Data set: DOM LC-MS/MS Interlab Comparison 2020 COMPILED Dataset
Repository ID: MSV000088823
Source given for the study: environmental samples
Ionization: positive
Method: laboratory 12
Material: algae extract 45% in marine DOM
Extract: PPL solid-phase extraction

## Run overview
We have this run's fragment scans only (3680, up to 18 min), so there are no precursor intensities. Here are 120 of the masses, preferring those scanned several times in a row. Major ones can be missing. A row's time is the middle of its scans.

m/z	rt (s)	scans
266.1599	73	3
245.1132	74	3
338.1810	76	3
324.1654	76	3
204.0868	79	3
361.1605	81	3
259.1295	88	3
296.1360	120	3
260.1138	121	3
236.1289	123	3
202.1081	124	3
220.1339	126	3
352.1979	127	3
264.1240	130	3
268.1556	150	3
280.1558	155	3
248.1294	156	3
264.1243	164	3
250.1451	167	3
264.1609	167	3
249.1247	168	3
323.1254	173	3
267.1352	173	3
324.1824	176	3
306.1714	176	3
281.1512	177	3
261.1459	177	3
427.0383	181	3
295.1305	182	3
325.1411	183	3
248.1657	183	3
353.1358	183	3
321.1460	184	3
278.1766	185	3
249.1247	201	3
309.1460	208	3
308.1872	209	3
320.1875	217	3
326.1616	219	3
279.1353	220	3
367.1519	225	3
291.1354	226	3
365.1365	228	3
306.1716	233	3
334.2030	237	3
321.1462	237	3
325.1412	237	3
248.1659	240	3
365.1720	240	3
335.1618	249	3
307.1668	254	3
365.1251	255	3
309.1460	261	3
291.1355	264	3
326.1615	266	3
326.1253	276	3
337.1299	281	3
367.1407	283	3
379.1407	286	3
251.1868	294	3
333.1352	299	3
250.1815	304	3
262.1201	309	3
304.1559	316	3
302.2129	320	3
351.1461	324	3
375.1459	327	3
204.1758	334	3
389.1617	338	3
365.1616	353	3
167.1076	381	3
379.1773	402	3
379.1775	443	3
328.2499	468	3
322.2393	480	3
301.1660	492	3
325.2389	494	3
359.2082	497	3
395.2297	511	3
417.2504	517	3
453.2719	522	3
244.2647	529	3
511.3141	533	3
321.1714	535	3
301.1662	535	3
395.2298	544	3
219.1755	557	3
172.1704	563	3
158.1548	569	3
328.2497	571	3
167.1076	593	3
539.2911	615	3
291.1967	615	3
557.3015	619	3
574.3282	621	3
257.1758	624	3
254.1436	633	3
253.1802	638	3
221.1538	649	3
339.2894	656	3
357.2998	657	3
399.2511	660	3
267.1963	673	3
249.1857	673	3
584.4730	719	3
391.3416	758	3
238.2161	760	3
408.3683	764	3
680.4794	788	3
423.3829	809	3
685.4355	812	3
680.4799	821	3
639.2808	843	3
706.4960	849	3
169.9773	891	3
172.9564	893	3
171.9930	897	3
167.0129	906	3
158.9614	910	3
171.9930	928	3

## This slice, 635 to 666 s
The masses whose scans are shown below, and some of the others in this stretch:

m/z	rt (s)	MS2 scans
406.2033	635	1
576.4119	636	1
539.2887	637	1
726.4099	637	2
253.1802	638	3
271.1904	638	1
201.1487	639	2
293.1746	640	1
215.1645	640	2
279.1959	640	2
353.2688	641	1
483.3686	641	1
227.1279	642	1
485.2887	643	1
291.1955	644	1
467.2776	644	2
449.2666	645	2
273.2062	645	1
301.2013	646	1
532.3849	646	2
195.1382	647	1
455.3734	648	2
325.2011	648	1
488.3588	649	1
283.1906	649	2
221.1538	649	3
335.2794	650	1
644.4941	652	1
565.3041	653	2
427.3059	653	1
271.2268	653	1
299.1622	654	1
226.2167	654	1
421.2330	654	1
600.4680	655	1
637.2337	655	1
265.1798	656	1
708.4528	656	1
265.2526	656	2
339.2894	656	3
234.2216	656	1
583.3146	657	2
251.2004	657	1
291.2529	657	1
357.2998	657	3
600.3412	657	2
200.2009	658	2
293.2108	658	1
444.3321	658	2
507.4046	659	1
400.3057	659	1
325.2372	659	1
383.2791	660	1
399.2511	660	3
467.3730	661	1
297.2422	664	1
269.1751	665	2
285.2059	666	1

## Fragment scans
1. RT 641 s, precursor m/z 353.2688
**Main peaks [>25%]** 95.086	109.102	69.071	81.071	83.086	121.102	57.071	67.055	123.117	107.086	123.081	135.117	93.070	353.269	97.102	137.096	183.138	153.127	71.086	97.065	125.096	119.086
Ion formula probably C21H37O4+.
Peak assignments:
57.071 = C4H9+
67.055 = C5H7+
69.071 = C5H9+
71.086 = C5H11+
81.071 = C6H9+
83.086 = C6H11+
93.070 = C7H9+
95.086 = C7H11+
97.065 = C6H9O+
97.102 = C7H13+
107.086 = C8H11+
109.102 = C8H13+
119.086 = C9H11+
123.117 = C9H15+
125.096 = C8H13O+
135.117 = C10H15+
137.096 = C9H13O+
153.127 = C10H17O+
183.138 = C11H19O2+
353.269 = precursor

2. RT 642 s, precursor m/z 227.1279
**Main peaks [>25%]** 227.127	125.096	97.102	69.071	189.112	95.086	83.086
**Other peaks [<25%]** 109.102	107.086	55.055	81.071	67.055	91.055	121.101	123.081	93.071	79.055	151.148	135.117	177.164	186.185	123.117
Neutral losses: C5H8O4 to 95.086. Fragments with one fitting formula: 151.148 C11H19+, 135.117 C10H15+, 123.117 C9H15+, 109.102 C8H13+, 107.086 C8H11+, 97.102 C7H13+, 95.086 C7H11+, 93.071 C7H9+, 91.055 C7H7+, 83.086 C6H11+, 81.071 C6H9+, 79.055 C6H7+, 69.071 C5H9+, 67.055 C5H7+, 55.055 C4H7+. Commonly read as 91.055 (benzyl or tropylium), though other structures fit. Tentative formulas, best first: C12H19O4+, score 0.44. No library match.

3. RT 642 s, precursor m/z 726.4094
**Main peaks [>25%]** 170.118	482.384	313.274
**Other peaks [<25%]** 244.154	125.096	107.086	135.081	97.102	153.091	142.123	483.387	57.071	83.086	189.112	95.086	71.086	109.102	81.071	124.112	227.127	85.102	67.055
Fragments with one fitting formula: 124.112 C8H14N+, 109.102 C8H13+, 107.086 C8H11+, 97.102 C7H13+, 95.086 C7H11+, 83.086 C6H11+, 81.071 C6H9+, 71.086 C5H11+, 57.071 C4H9+. No confident formula. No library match.

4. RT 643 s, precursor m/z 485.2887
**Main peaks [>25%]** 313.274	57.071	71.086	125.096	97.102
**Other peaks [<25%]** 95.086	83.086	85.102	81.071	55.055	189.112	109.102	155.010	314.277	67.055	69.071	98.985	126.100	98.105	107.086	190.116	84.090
Probably LPG 16:0, C22H45O9P, as [M+H]+.
Peak assignments:
55.055 = C4H7+
57.071 = C4H9+
67.055 = C5H7+
69.071 = C5H9+
71.086 = C5H11+
81.071 = C6H9+
83.086 = C6H11+
85.102 = C6H13+
95.086 = C7H11+
97.102 = C7H13+
98.985 = H4O4P+
107.086 = C8H11+
109.102 = C8H13+
125.096 = C8H13O+
155.010 = C3H8O5P+
189.112 = C9H17O4+
313.274 = C19H37O3+

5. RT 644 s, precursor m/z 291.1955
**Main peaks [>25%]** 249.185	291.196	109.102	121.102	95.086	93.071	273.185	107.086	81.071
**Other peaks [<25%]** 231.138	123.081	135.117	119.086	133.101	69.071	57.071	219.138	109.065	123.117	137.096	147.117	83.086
Ion formula probably C18H27O3+. This scan alone may not settle the call.
Peak assignments:
57.071 = C4H9+
69.071 = C5H9+
81.071 = C6H9+
83.086 = C6H11+
93.071 = C7H9+
95.086 = C7H11+
107.086 = C8H11+
109.065 = C7H9O+
109.102 = C8H13+
119.086 = C9H11+
123.117 = C9H15+
135.117 = C10H15+
137.096 = C9H13O+
147.117 = C11H15+
231.138 = C15H19O2+ (C3H8O lost)
249.185 = C16H25O2+ (C2H2O lost)
273.185 = C18H25O2+ (H2O lost)
291.196 = precursor

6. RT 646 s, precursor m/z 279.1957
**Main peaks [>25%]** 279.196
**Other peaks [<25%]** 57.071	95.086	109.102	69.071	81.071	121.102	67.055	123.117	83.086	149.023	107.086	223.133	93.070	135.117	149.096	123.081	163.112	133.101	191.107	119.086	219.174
Composition C17H27O3+; not identified further. This scan alone may not settle the call.
Peak assignments:
57.071 = C4H9+
67.055 = C5H7+
69.071 = C5H9+
81.071 = C6H9+
83.086 = C6H11+
93.070 = C7H9+
95.086 = C7H11+
107.086 = C8H11+
109.102 = C8H13+
119.086 = C9H11+
123.117 = C9H15+
135.117 = C10H15+
149.096 = C10H13O+
163.112 = C11H15O+
279.196 = precursor

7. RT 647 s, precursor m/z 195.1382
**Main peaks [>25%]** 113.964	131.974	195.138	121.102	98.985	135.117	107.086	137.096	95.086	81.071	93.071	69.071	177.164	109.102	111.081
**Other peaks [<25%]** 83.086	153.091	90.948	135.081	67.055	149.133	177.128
Composition C12H19O2+; not identified further.
Peak assignments:
67.055 = C5H7+
69.071 = C5H9+
81.071 = C6H9+
83.086 = C6H11+
93.071 = C7H9+
95.086 = C7H11+
107.086 = C8H11+ (C4H8O2 lost)
109.102 = C8H13+ (C4H6O2 lost)
111.081 = C7H11O+ (C5H8O lost)
135.117 = C10H15+ (C2H4O2 lost)
137.096 = C9H13O+ (C3H6O lost)
149.133 = C11H17+ (CH2O2 lost)
153.091 = C9H13O2+ (C3H6 lost)
177.128 = C12H17O+ (H2O lost)
195.138 = precursor

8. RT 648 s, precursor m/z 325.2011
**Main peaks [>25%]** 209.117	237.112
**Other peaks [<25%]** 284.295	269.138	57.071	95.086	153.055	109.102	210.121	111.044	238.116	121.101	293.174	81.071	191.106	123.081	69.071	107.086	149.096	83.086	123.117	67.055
Ion C18H29O5+, likely [M+H]+ of C18H28O5; structure open.
Peak assignments:
57.071 = C4H9+
67.055 = C5H7+
69.071 = C5H9+
81.071 = C6H9+
83.086 = C6H11+
95.086 = C7H11+
107.086 = C8H11+
109.102 = C8H13+
111.044 = C6H7O2+
123.117 = C9H15+
149.096 = C10H13O+
153.055 = C8H9O3+
209.117 = C12H17O3+
269.138 = C14H21O5+ (C4H8 lost)

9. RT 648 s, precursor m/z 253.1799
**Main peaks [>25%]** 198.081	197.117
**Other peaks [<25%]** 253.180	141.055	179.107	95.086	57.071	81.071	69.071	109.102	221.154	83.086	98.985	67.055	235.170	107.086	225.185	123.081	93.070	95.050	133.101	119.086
Composition C15H25O3+; not identified further. Much of the strong signal is not assigned to this ion.

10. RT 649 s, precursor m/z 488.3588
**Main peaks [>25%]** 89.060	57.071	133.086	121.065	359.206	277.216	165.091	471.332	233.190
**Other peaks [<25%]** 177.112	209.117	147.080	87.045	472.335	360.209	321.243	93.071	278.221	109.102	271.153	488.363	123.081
[M+NH4]+ of C26H46O7, probably CC(C)(C)CC(C)(C)c1ccc(OCCOCCOCCOCCOCCOCCO)cc1. Class: Benzene and substituted derivatives.
Ranked candidates for C26H46O7 [M+NH4]+:
CC(C)(C)CC(C)(C)c1ccc(OCCOCCOCCOCCOCCOCCO)cc1, p=0.78
something else, p=0.22
Peak assignments:
57.071 = C4H9+ (piece *C(C)(C)C)
87.045 = C4H7O2+
93.071 = C7H9+
109.102 = C8H13+
121.065 = C8H9O+
147.080 = C10H11O+
165.091 = C10H13O2+
233.190 = C16H25O+ (piece *CCOc1ccc(C(C)(C)CC(C)(C)C)cc1)
471.332 = C26H47O7+ (NH3 lost)
488.363 = precursor

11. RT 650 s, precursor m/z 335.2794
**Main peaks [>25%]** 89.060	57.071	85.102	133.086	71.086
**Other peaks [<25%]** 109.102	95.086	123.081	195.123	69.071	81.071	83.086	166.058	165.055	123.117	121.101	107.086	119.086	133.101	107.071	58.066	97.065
Tentatively 2-[2-[2-(2-decoxyethoxy)ethoxy]ethoxy]ethanol, CCCCCCCCCCOCCOCCOCCOCCO or a related isomer (C18H38O5, [M+H]+). Class: Organooxygen compounds. This scan alone may not settle the call.
Peak assignments:
57.071 = C4H9+
69.071 = C5H9+
71.086 = C5H11+
81.071 = C6H9+
83.086 = C6H11+
85.102 = C6H13+
95.086 = C7H11+
97.065 = C6H9O+
107.071 = C4H11O3+
107.086 = C8H11+
109.102 = C8H13+
119.086 = C9H11+
123.117 = C9H15+

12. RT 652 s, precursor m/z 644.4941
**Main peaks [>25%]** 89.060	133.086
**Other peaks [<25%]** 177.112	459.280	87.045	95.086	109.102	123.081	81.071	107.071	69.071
Ion C32H70NO11+, likely [M+NH4]+ of C32H66O11; structure open. Class: Organooxygen compounds.
Ranked candidates for C32H66O11 [M+NH4]+:
CCCCCCCCCCCCOCCOCCOCCOCCOCCOCCOCCOCCOCCOCCO, p=0.37
CC(C)CC(C)CC(CC(C)C)OCCOCCOCCOCCOCCOCCOCCOCCOCCOCCO, p=0.06
CCCCCCCCCCC(C)OCCOCCOCCOCCOCCOCCOCCOCCOCCOCCO (in silico), p=0.04
something else, p=0.53
Peak assignments:
69.071 = C5H9+
81.071 = C6H9+
87.045 = C4H7O2+
89.060 = C4H9O2+
95.086 = C7H11+
107.071 = C4H11O3+
109.102 = C8H13+
177.112 = C8H17O4+
459.280 = C20H43O11+

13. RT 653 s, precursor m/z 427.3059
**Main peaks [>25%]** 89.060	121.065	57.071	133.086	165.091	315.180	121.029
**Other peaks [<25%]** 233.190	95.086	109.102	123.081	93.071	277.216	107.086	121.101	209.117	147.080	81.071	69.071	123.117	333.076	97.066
[M+H]+ of C24H42O6; best candidate, uncertain: CC(C)(C)CC(C)(C)c1ccc(OCCOCCOCCOCCOCCO)cc1.
Ranked candidates for C24H42O6 [M+H]+:
CC(C)(C)CC(C)(C)c1ccc(OCCOCCOCCOCCOCCO)cc1, p=0.57
CCCCCC(C)(C)c1ccc(OCCOCCOCCOCCOCCO)cc1, p=0.03
something else, p=0.40
Peak assignments:
57.071 = C4H9+
69.071 = C5H9+
81.071 = C6H9+
93.071 = C7H9+
95.086 = C7H11+
97.066 = C6H9O+
107.086 = C8H11+
109.102 = C8H13+
121.029 = C7H5O2+
121.065 = C8H9O+
123.117 = C9H15+
147.080 = C10H11O+
165.091 = C10H13O2+
233.190 = C16H25O+
277.216 = C18H29O2+
315.180 = C16H27O6+

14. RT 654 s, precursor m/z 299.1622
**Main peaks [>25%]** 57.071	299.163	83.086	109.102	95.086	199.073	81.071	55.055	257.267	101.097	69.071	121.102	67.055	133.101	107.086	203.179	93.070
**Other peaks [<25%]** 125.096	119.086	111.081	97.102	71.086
Ion formula probably C12H28O6P+. May be an in-source fragment.
Peak assignments:
55.055 = C4H7+
57.071 = C4H9+
67.055 = C5H7+
69.071 = C5H9+
71.086 = C5H11+
81.071 = C6H9+
83.086 = C6H11+
93.070 = C7H9+
95.086 = C7H11+
97.102 = C7H13+
101.097 = C6H13O+
107.086 = C8H11+
109.102 = C8H13+
111.081 = C7H11O+
119.086 = C9H11+
125.096 = C8H13O+
199.073 = C6H16O5P+
299.163 = precursor

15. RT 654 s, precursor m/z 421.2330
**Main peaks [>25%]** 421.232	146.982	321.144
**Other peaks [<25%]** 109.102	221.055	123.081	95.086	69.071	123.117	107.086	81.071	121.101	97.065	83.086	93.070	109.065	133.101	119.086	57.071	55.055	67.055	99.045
[M+Na]+ of C18H39O7P; best candidate, uncertain: Tri(butoxyethyl)phosphate, CCCCOCCOP(=O)(OCCOCCCC)OCCOCCCC. This scan alone may not settle the call.
Ranked candidates for C18H39O7P [M+Na]+:
Tri(butoxyethyl)phosphate, CCCCOCCOP(=O)(OCCOCCCC)OCCOCCCC, p=0.60
something else, p=0.40
Peak assignments:
55.055 = C4H7+
57.071 = C4H9+
67.055 = C5H7+
69.071 = C5H9+
81.071 = C6H9+
83.086 = C6H11+
93.070 = C7H9+
95.086 = C7H11+
97.065 = C6H9O+
99.045 = C5H7O2+
107.086 = C8H11+
109.065 = C7H9O+
109.102 = C8H13+
119.086 = C9H11+
123.117 = C9H15+
146.982 = C2H5NaO4P+
221.055 = C6H15NaO5P+
321.144 = C12H27NaO6P+
421.232 = precursor

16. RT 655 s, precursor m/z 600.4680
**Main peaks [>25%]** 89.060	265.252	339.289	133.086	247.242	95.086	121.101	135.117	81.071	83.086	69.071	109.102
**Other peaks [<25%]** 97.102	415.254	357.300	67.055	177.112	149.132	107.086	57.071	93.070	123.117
Tentatively Polidocanol, CCCCCCCCCCCCOCCOCCOCCOCCOCCOCCOCCOCCOCCO or a related isomer (C30H62O10, [M+NH4]+). This scan alone may not settle the call.
Peak assignments:
57.071 = C4H9+
67.055 = C5H7+
69.071 = C5H9+
81.071 = C6H9+
83.086 = C6H11+
89.060 = C4H9O2+
93.070 = C7H9+
95.086 = C7H11+
97.102 = C7H13+
107.086 = C8H11+
109.102 = C8H13+
123.117 = C9H15+
135.117 = C10H15+
149.132 = C11H17+

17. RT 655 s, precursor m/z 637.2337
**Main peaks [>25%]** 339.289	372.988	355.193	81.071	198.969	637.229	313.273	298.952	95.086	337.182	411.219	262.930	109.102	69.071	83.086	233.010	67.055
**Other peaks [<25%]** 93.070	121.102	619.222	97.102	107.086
Neutral losses: H2O to 619.222. Fragments with one fitting formula: 109.102 C8H13+, 107.086 C8H11+, 97.102 C7H13+, 95.086 C7H11+, 93.070 C7H9+, 83.086 C6H11+, 81.071 C6H9+, 69.071 C5H9+, 67.055 C5H7+. No confident formula. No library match.

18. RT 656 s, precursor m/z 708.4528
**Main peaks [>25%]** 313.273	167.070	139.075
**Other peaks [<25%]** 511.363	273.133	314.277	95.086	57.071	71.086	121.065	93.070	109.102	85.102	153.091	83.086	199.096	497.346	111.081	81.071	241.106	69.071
Ion C35H66NO13+, likely [M+NH4]+ of C35H62O13; structure open.

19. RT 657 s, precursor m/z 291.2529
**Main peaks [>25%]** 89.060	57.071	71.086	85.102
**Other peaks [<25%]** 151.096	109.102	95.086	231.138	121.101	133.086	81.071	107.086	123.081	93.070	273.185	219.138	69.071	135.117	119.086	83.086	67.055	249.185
Tentatively 2-[2-(2-decoxyethoxy)ethoxy]ethanol, CCCCCCCCCCOCCOCCOCCO or a related isomer (C16H34O4, [M+H]+). Class: Organooxygen compounds.
Ranked candidates for C16H34O4 [M+H]+:
2-[2-(2-decoxyethoxy)ethoxy]ethanol, CCCCCCCCCCOCCOCCOCCO, p=0.43
something else, p=0.57
Peak assignments:
57.071 = C4H9+
67.055 = C5H7+
69.071 = C5H9+
71.086 = C5H11+
81.071 = C6H9+
83.086 = C6H11+
85.102 = C6H13+
93.070 = C7H9+
95.086 = C7H11+
107.086 = C8H11+
109.102 = C8H13+
119.086 = C9H11+
135.117 = C10H15+
151.096 = C6H15O4+

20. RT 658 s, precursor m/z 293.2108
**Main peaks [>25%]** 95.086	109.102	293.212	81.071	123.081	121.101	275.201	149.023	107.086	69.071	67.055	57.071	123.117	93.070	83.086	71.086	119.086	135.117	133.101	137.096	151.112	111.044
Ion formula probably C16H30NaO3+. This ion alone may not settle the call.
Peak assignments:
57.071 = C4H9+
67.055 = C5H7+
69.071 = C5H9+
71.086 = C5H11+
81.071 = C6H9+
83.086 = C6H11+
93.070 = C7H9+
95.086 = C7H11+
107.086 = C8H11+
109.102 = C8H13+
111.044 = C6H7O2+
119.086 = C9H11+
123.117 = C9H15+
135.117 = C10H15+
137.096 = C9H13O+
151.112 = C10H15O+
275.201 = C16H28NaO2+ (H2O lost)
293.212 = precursor

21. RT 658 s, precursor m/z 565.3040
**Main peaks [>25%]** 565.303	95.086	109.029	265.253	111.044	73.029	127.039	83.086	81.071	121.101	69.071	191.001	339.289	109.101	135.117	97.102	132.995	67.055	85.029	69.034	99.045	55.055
Fragments with one fitting formula: 135.117 C10H15+, 109.101 C8H13+, 97.102 C7H13+, 95.086 C7H11+, 85.029 C4H5O2+, 83.086 C6H11+, 81.071 C6H9+, 73.029 C3H5O2+, 69.071 C5H9+, 69.034 C4H5O+, 67.055 C5H7+, 55.055 C4H7+. No confident formula. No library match.

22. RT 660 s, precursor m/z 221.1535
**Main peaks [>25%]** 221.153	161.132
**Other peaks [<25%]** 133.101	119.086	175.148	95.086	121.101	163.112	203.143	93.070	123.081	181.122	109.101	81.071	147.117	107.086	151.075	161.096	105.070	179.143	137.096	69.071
Neutral losses: H2O to 203.143, C2H2O to 179.143, CH2O2 to 175.148, C2H4O2 to 161.132. Fragments with one fitting formula: 119.086 C9H11+, 109.101 C8H13+, 107.086 C8H11+, 105.070 C8H9+, 95.086 C7H11+, 93.070 C7H9+, 81.071 C6H9+, 69.071 C5H9+. No confident formula. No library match.

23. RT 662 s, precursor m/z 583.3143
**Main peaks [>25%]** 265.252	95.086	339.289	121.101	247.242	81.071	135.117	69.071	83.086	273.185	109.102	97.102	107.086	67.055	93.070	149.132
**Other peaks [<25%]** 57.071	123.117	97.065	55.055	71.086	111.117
Composition C27H51O11S+; not identified further. Class: Glycerolipids.
Peak assignments:
55.055 = C4H7+
57.071 = C4H9+
67.055 = C5H7+
69.071 = C5H9+
71.086 = C5H11+
81.071 = C6H9+
83.086 = C6H11+
93.070 = C7H9+
95.086 = C7H11+
97.065 = C6H9O+
97.102 = C7H13+
107.086 = C8H11+
109.102 = C8H13+
111.117 = C8H15+
123.117 = C9H15+
135.117 = C10H15+
149.132 = C11H17+

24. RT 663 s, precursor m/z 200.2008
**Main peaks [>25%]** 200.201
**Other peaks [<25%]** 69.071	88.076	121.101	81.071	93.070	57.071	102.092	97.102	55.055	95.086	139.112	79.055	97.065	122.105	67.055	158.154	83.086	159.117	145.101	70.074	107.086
Ion C12H26NO+, likely [M+H]+ of C12H25NO; structure open.
Peak assignments:
55.055 = C4H7+
57.071 = C4H9+
67.055 = C5H7+
69.071 = C5H9+
79.055 = C6H7+
81.071 = C6H9+
83.086 = C6H11+
88.076 = C4H10NO+
93.070 = C7H9+
95.086 = C7H11+
97.065 = C6H9O+
97.102 = C7H13+
102.092 = C5H12NO+ (C7H14 lost)
107.086 = C8H11+
158.154 = C9H20NO+ (C3H6 lost)
200.201 = precursor

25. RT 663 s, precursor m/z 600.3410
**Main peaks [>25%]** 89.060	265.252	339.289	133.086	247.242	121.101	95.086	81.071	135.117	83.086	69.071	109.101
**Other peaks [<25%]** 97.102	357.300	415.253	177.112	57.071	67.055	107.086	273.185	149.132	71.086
Ion C27H54NO11S+, likely [M+NH4]+ of C27H50O11S; structure open. This scan alone may not settle the call.
Peak assignments:
57.071 = C4H9+
67.055 = C5H7+
69.071 = C5H9+
71.086 = C5H11+
81.071 = C6H9+
83.086 = C6H11+
89.060 = C4H9O2+
95.086 = C7H11+
97.102 = C7H13+
107.086 = C8H11+
109.101 = C8H13+
135.117 = C10H15+
149.132 = C11H17+
177.112 = C8H17O4+

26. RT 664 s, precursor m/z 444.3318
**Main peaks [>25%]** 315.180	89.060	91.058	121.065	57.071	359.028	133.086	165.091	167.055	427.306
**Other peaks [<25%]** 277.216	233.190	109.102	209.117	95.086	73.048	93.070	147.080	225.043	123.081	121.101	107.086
Ion C24H46NO6+, likely [M+NH4]+ of C24H42O6; structure open. Class: Benzene and substituted derivatives.
Ranked candidates for C24H42O6 [M+NH4]+:
CC(C)(C)CC(C)(C)c1ccc(OCCOCCOCCOCCOCCO)cc1, p=0.53
something else, p=0.47
Peak assignments:
57.071 = C4H9+
93.070 = C7H9+
95.086 = C7H11+
107.086 = C8H11+
109.102 = C8H13+
121.065 = C8H9O+
147.080 = C10H11O+
165.091 = C10H13O2+
167.055 = C5H11O6+
427.306 = C24H43O6+ (NH3 lost)

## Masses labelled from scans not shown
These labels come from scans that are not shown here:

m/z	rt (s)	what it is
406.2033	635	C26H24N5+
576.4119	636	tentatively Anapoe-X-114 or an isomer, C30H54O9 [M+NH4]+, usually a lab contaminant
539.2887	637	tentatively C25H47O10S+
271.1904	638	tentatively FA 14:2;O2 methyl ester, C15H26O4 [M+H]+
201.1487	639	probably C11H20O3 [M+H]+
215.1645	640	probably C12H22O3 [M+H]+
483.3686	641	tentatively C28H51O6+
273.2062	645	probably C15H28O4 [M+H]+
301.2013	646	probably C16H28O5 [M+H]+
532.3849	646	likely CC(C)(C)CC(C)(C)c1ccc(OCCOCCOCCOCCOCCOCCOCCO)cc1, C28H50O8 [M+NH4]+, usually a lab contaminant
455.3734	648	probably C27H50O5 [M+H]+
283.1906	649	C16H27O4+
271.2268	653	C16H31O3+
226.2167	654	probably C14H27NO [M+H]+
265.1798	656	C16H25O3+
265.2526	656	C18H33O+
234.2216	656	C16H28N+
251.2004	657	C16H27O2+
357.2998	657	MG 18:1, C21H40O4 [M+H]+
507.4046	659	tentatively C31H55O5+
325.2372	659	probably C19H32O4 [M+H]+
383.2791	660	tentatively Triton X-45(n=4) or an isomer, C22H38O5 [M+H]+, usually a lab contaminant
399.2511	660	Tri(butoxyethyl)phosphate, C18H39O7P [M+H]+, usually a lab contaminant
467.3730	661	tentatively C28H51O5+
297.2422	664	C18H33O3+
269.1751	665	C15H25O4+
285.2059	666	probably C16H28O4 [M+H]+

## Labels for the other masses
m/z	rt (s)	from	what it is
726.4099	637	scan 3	unknown
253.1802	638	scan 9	probably C15H25O3+ (the spectrum may be mixed)
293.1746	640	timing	probably [M+Na]+ of the molecule that gives 271.1904 (tentatively FA 14:2;O2 methyl ester)
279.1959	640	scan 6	probably C17H27O3+
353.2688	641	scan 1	tentatively C21H37O4+
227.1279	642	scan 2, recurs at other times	unknown (perhaps background, or a peak's tail)
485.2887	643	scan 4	likely LPG 16:0, C22H45O9P [M+H]+
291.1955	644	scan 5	tentatively C18H27O3+
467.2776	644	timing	probably [M+H-H2O]+ of the molecule that gives 485.2887 (likely LPG 16:0)
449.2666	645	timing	probably [M+H-2H2O]+ of the molecule that gives 485.2887 (likely LPG 16:0)
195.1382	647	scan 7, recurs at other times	C12H19O2+ (perhaps background, or a peak's tail)
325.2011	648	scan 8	probably C18H28O5 [M+H]+
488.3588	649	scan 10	likely CC(C)(C)CC(C)(C)c1ccc(OCCOCCOCCOCCOCCOCCO)cc1, C26H46O7 [M+NH4]+, usually a lab contaminant
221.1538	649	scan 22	unknown
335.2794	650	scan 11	tentatively 2-[2-[2-(2-decoxyethoxy)ethoxy]ethoxy]ethanol or an isomer, C18H38O5 [M+H]+, usually a lab contaminant
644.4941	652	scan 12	probably C32H66O11 [M+NH4]+
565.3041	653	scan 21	unknown
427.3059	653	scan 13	tentatively CC(C)(C)CC(C)(C)c1ccc(OCCOCCOCCOCCOCCO)cc1, C24H42O6 [M+H]+, usually a lab contaminant
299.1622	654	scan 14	tentatively C12H28O6P+
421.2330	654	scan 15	tentatively Tri(butoxyethyl)phosphate, C18H39O7P [M+Na]+, usually a lab contaminant
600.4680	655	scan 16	tentatively Polidocanol or an isomer, C30H62O10 [M+NH4]+, usually a lab contaminant
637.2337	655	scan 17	unknown
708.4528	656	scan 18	probably C35H62O13 [M+NH4]+
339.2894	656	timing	probably [M+H-H2O]+ of the molecule that gives 357.2998 (MG 18:1)
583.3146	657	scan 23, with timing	probably [M+H]+ of the molecule that gives 600.3412 (C27H50O11S)
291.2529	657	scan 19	tentatively 2-[2-(2-decoxyethoxy)ethoxy]ethanol or an isomer, C16H34O4 [M+H]+, usually a lab contaminant
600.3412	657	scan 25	probably C27H50O11S [M+NH4]+
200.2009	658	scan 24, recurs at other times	probably C12H25NO [M+H]+ (perhaps background, or a peak's tail)
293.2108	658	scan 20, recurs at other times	tentatively C16H30NaO3+ (perhaps background, or a peak's tail)
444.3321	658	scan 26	probably C24H42O6 [M+NH4]+, in a PEG-type series, so probably a contaminant
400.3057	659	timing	probably [M+NH4]+ of the molecule that gives 383.2791 (tentatively Triton X-45(n=4) or an isomer), usually a lab contaminant

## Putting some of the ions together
- At 638 s, 2 masses probably come from one molecule, tentatively FA 14:2;O2 methyl ester (C15H26O4): 271.1904 [M+H]+ and 293.1746 [M+Na]+.
- At 643 s, 3 masses probably come from one molecule, likely LPG 16:0 (C22H45O9P): 485.2887 [M+H]+, 467.2776 [M+H-H2O]+ and 449.2666 [M+H-2H2O]+.
- At 657 s, 2 masses probably come from one molecule, MG 18:1 (C21H40O4): 357.2998 [M+H]+ and 339.2894 [M+H-H2O]+.
- At 657 s, 2 masses probably come from one molecule, C27H50O11S: 600.3412 [M+NH4]+ and 583.3146 [M+H]+.
- At 660 s, 2 masses probably come from one molecule, tentatively Triton X-45(n=4) or an isomer (C22H38O5), usually a lab contaminant: 383.2791 [M+H]+ and 400.3057 [M+NH4]+.